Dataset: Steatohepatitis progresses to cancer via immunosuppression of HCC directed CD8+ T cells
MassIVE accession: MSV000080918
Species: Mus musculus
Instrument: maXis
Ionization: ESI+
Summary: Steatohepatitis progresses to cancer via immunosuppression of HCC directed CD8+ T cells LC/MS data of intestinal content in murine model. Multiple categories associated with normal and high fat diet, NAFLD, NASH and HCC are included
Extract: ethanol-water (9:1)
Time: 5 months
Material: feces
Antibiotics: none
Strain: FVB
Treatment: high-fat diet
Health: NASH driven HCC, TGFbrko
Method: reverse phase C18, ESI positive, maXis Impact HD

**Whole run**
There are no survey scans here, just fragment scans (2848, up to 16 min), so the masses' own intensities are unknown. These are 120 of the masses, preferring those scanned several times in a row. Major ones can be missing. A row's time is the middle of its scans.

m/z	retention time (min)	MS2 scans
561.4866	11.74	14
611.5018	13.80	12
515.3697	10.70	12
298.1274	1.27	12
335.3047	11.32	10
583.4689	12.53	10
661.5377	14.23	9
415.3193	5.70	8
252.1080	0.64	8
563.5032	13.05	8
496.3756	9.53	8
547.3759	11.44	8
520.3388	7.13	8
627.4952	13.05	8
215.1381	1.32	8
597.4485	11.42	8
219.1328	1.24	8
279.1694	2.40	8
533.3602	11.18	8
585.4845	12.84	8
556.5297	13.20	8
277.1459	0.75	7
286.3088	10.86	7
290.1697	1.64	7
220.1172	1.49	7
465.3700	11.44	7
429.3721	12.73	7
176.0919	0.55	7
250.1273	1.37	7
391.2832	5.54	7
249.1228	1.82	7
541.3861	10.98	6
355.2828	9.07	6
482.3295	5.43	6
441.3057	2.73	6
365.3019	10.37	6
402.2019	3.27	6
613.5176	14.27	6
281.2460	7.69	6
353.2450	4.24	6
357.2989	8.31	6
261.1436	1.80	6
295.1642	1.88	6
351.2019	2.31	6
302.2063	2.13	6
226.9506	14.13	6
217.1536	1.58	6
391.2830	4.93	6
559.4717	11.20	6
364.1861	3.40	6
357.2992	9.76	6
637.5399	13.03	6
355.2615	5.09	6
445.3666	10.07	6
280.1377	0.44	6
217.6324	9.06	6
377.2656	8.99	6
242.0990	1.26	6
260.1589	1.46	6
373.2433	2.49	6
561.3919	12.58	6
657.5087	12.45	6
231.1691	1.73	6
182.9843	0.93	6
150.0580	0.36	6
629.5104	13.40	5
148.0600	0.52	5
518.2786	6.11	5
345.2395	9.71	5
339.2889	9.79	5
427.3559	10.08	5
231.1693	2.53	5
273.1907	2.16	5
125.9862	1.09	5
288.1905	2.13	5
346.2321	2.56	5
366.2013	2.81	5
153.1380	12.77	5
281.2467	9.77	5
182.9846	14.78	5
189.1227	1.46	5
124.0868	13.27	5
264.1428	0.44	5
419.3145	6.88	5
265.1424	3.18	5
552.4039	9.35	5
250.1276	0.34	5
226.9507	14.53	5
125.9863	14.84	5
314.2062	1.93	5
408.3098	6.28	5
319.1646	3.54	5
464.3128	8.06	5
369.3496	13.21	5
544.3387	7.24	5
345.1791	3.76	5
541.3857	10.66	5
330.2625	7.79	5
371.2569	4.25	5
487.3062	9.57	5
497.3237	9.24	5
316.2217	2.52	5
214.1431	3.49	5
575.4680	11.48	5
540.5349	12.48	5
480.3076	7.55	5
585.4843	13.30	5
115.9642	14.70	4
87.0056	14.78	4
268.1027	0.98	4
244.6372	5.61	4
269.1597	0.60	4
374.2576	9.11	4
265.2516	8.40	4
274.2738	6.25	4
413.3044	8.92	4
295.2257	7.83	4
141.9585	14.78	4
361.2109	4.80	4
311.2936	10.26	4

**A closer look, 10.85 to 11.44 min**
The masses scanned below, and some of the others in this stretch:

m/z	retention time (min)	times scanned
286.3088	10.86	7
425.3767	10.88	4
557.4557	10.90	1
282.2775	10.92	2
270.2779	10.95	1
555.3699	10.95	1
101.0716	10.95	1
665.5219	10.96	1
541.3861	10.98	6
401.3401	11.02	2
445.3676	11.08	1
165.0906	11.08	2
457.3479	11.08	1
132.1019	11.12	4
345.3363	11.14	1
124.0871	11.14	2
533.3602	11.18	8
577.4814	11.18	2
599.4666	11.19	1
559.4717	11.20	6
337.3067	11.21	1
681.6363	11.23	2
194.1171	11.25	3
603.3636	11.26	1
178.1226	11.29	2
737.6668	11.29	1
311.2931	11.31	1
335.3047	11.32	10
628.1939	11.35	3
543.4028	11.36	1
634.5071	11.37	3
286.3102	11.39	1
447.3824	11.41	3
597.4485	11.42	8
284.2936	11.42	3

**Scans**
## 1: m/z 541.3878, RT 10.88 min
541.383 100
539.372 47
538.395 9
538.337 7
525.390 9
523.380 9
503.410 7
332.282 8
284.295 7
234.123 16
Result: Tentative composition C34H53O5+. A better scan would help confirm this.

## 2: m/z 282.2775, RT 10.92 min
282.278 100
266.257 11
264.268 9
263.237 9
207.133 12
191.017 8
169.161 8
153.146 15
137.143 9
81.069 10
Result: Tentative composition C18H36NO+. A better scan would help confirm this.

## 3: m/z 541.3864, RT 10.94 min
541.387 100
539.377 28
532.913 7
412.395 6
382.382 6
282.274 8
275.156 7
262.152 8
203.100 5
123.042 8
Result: Tentative composition C34H53O5+. A better scan would help confirm this.

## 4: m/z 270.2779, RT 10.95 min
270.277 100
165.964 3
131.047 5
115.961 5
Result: Tentative composition C17H36NO+. A better scan would help confirm this.

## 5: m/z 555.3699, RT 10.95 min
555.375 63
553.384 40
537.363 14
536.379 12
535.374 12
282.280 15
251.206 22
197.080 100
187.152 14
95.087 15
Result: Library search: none. Formula: undetermined. Mass differences fit H2O to 537.363.

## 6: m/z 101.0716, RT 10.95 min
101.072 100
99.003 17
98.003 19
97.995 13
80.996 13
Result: Composition C4H9N2O+; not identified further. A better scan would help confirm this.

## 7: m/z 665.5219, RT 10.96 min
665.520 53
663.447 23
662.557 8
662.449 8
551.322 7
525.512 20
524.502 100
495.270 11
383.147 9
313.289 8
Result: C35H74N2O7P+; most likely C35H73N2O7P as [M+H]+. No structure assigned. Estimated probability 0.91. Class: Organic phosphoric acids and derivatives. A better scan would help confirm this.
Assigned peaks: 313.289 C23H37+; 524.502 C33H66NO3+; 665.520 C35H74N2O7P+ (precursor)

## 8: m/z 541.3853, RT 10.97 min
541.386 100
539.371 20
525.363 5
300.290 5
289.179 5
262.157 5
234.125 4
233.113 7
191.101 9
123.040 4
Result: Tentative composition C34H53O5+. A better scan would help confirm this.

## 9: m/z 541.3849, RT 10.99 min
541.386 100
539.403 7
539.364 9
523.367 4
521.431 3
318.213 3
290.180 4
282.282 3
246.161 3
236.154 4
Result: Tentative composition C34H53O5+. A better scan would help confirm this.

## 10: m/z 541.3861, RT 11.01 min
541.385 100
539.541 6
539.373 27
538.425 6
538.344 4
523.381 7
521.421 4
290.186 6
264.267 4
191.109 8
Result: Tentative composition C34H53O5+. A better scan would help confirm this.

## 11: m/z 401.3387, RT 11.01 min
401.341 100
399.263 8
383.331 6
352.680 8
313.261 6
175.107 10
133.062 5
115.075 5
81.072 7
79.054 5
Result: Composition C27H45O2+; not identified further. A better scan would help confirm this.

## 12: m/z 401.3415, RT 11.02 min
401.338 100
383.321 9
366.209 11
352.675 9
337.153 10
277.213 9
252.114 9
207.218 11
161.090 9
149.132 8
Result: Tentative composition C27H45O2+.

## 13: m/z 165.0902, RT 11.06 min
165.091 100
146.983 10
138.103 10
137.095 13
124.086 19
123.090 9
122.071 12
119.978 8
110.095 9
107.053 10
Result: Tentative composition C10H13O2+.

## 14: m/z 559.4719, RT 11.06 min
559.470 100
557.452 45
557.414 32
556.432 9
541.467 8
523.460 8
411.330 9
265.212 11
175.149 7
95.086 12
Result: Tentative composition C36H63O4+.

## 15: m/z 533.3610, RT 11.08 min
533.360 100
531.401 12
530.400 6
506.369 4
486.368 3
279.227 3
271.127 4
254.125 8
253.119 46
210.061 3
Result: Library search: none. Candidate ion formulas, none certain: C27H53N2O6S+, score 0.12.

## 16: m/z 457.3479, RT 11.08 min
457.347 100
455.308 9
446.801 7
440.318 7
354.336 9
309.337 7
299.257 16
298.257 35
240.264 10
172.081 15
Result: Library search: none. Formula: undetermined.

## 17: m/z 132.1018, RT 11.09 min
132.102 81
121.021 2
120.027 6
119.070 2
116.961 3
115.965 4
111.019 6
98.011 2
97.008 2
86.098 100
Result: C6H14NO2+; most likely C6H13NO2 as [M+H]+. No structure assigned. Estimated probability 0.87. Class: Carboxylic acids and derivatives. A better scan would help confirm this.
Assigned peaks: 86.098 C5H12N+; 132.102 C6H14NO2+ (precursor)
Possible structures for C6H13NO2 [M+H]+ (probability): Isoleucine, CCC(C)C(N)C(=O)O 0.27; Leucine, CC(C)CC(N)C(=O)O 0.05; not listed 0.68

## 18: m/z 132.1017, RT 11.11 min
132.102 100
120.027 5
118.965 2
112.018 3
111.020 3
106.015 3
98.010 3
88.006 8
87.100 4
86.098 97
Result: Tentative composition C6H14NO2+. A better scan would help confirm this.

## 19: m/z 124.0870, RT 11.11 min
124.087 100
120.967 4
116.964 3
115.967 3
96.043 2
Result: Tentative composition C6H10N3+.

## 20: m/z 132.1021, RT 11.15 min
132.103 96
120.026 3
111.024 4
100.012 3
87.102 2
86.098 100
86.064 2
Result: Tentatively Leucine, CC(C)CC(N)C(=O)O or a related isomer (C6H13NO2, [M+H]+). Estimated probability 0.58. Class: Carboxylic acids and derivatives. A better scan would help confirm this.
Assigned peaks: 86.098 C5H12N+; 132.103 C6H14NO2+ (precursor)

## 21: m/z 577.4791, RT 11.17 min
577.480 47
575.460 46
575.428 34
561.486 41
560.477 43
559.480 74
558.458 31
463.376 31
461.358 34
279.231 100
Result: Tentative composition C36H65O5+. A better scan would help confirm this.

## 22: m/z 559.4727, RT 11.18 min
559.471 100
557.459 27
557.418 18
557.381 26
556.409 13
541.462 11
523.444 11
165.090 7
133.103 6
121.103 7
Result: Tentative composition C36H63O4+.

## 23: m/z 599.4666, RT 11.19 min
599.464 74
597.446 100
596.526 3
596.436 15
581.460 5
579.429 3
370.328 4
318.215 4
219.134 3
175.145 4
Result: Tentative composition C36H64NaO5+. This ion alone may not settle the call.

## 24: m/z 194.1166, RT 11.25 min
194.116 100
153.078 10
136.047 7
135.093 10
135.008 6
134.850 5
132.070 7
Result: Tentative composition C11H16NO2+.

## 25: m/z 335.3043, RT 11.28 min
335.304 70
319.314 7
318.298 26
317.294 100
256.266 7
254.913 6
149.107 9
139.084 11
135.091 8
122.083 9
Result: Tentative composition C21H39N2O+. A better scan would help confirm this. Estimated probability 0.81.
Assigned peaks: 135.091 C8H11N2+; 149.107 C9H13N2+; 317.294 C21H37N2+; 335.304 C21H39N2O+ (precursor)
Possible structures for C21H38N2O [M+H]+ (probability): 1-(1H-imidazol-2-yl)-2-tetradecylcyclobutan-1-ol, CCCCCCCCCCCCCCC1CCC1(O)c1ncc[nH]1 0.10; 1-(1H-imidazol-5-yl)-2-tetradecylcyclobutan-1-ol, CCCCCCCCCCCCCCC1CCC1(O)c1cnc[nH]1 0.06; not listed 0.84

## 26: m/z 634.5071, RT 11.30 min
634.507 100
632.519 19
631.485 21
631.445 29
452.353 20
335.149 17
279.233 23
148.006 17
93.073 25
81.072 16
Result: Tentative composition C38H68NO6+. A better scan would help confirm this.

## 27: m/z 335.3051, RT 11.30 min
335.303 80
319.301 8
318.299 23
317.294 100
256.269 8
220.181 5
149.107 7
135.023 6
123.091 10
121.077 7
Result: Tentative composition C21H39N2O+. Estimated probability 0.82.
Assigned peaks: 121.077 C7H9N2+; 123.091 C7H11N2+; 149.107 C9H13N2+; 317.294 C21H37N2+; 335.303 C21H39N2O+ (precursor)

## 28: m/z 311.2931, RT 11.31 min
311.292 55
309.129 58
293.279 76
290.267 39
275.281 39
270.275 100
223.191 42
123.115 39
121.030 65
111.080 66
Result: Tentative composition C20H39O2+. Some main peaks are unassigned, so the spectrum may be mixed.

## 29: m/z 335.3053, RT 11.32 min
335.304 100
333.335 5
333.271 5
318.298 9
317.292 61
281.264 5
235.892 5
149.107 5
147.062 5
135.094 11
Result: Tentative composition C21H39N2O+. Estimated probability 0.83.
Assigned peaks: 149.107 C9H13N2+; 317.292 C21H37N2+; 335.304 C21H39N2O+ (precursor)
Possible structures for C21H38N2O [M+H]+ (probability): 1-(1H-imidazol-2-yl)-2-tetradecylcyclobutan-1-ol, CCCCCCCCCCCCCCC1CCC1(O)c1ncc[nH]1 0.14; 1-(1H-imidazol-5-yl)-2-tetradecylcyclobutan-1-ol, CCCCCCCCCCCCCCC1CCC1(O)c1cnc[nH]1 0.08; not listed 0.78

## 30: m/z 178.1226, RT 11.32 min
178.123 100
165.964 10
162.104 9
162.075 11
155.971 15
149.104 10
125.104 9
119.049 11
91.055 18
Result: Tentative composition C11H16NO+.

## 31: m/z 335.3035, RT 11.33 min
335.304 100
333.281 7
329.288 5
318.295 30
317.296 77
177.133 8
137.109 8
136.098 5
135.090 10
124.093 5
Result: Tentative composition C21H39N2O+. A better scan would help confirm this. Estimated probability 0.81.
Assigned peaks: 317.296 C21H37N2+; 335.304 C21H39N2O+ (precursor)
Possible structures for C21H38N2O [M+H]+ (probability): 1-(1H-imidazol-2-yl)-2-tetradecylcyclobutan-1-ol, CCCCCCCCCCCCCCC1CCC1(O)c1ncc[nH]1 0.10; 1-(1H-imidazol-5-yl)-2-tetradecylcyclobutan-1-ol, CCCCCCCCCCCCCCC1CCC1(O)c1cnc[nH]1 0.06; not listed 0.84

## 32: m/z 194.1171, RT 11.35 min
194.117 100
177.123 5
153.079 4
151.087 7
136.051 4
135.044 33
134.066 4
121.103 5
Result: C11H16NO2+; most likely C11H15NO2 as [M+H]+. No structure assigned. Estimated probability 0.89.
Assigned peaks: 135.044 C8H7O2+; 194.117 C11H16NO2+ (precursor)
Possible structures for C11H15NO2 [M+H]+ (probability): CNC(C)Cc1cccc(C(=O)O)c1 (in silico) 0.05; 1,3-Benzodioxolylbutanamine, CCC(N)Cc1ccc2c(c1)OCO2 0.04; N-(1,3-benzodioxol-5-ylmethyl)propan-2-amine, CC(C)NCc1ccc2c(c1)OCO2 0.03; not listed 0.88

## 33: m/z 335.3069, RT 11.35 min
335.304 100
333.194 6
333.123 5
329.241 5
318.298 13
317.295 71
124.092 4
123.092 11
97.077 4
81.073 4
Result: Tentative composition C21H39N2O+. A better scan would help confirm this. Estimated probability 0.81.
Assigned peaks: 97.077 C5H9N2+; 123.092 C7H11N2+; 317.295 C21H37N2+; 335.304 C21H39N2O+ (precursor)
Possible structures for C21H38N2O [M+H]+ (probability): 1-(1H-imidazol-2-yl)-2-tetradecylcyclobutan-1-ol, CCCCCCCCCCCCCCC1CCC1(O)c1ncc[nH]1 0.10; 1-(1H-imidazol-5-yl)-2-tetradecylcyclobutan-1-ol, CCCCCCCCCCCCCCC1CCC1(O)c1cnc[nH]1 0.06; not listed 0.84

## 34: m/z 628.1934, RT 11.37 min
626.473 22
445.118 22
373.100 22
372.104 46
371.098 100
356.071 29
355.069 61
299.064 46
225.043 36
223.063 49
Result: Likely siloxane background ion. Estimated probability 0.95.

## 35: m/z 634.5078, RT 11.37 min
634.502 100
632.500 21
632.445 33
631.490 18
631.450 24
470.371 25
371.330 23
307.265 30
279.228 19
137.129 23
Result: Tentative composition C38H68NO6+. A better scan would help confirm this.

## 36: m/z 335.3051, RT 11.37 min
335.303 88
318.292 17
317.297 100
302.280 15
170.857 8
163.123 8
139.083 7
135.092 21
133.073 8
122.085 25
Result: C21H39N2O+; most likely C21H38N2O as [M+H]+. No structure assigned. Estimated probability 0.88.
Assigned peaks: 135.092 C8H11N2+; 163.123 C10H15N2+; 317.297 C21H37N2+; 335.303 C21H39N2O+ (precursor)

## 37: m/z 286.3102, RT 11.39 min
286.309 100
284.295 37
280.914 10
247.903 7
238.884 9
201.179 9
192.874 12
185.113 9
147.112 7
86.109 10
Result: Tentative composition C18H40NO+. A better scan would help confirm this.

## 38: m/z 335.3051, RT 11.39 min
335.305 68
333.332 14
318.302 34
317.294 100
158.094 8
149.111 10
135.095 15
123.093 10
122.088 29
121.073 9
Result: Tentative composition C21H39N2O+. A better scan would help confirm this. Estimated probability 0.81.
Assigned peaks: 317.294 C21H37N2+; 335.305 C21H39N2O+ (precursor)
Possible structures for C21H38N2O [M+H]+ (probability): 1-(1H-imidazol-2-yl)-2-tetradecylcyclobutan-1-ol, CCCCCCCCCCCCCCC1CCC1(O)c1ncc[nH]1 0.10; 1-(1H-imidazol-5-yl)-2-tetradecylcyclobutan-1-ol, CCCCCCCCCCCCCCC1CCC1(O)c1cnc[nH]1 0.06; not listed 0.84

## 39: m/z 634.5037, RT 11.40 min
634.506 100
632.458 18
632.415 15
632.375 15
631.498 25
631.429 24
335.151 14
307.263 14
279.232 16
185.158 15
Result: Tentative composition C38H68NO6+. A better scan would help confirm this.

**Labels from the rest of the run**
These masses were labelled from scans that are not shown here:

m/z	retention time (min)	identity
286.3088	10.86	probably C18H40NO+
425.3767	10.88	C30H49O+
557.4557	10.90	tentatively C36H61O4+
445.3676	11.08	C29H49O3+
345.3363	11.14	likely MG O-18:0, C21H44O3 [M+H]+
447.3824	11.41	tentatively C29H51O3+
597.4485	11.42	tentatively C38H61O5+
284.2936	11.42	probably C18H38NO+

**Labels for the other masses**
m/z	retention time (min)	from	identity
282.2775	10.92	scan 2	tentatively C18H36NO+
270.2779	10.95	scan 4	tentatively C17H36NO+
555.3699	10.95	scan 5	unassigned
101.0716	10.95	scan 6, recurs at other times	probably C4H9N2O+ (perhaps background, or a peak's tail)
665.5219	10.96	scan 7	probably C35H73N2O7P [M+H]+
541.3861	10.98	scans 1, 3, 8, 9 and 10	tentatively C34H53O5+
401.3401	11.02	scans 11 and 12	probably C27H45O2+
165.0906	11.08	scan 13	tentatively C10H13O2+
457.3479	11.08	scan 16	unassigned
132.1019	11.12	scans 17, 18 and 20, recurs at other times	tentatively Leucine or an isomer, C6H13NO2 [M+H]+ (perhaps background, or a peak's tail)
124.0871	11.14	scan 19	tentatively C6H10N3+
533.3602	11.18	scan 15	unassigned
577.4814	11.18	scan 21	tentatively C36H65O5+
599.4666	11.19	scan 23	tentatively C36H64NaO5+
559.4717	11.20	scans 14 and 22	tentatively C36H63O4+
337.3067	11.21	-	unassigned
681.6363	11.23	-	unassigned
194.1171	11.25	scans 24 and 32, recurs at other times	probably C11H15NO2 [M+H]+ (perhaps background, or a peak's tail)
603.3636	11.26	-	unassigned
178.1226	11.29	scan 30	tentatively C11H16NO+
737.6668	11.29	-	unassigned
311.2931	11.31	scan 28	tentatively C20H39O2+ (the spectrum may be mixed)
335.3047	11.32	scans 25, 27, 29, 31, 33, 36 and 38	probably C21H38N2O [M+H]+
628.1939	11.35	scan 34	probably a siloxane background ion
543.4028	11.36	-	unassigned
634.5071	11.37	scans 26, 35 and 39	tentatively C38H68NO6+
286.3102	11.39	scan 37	tentatively C18H40NO+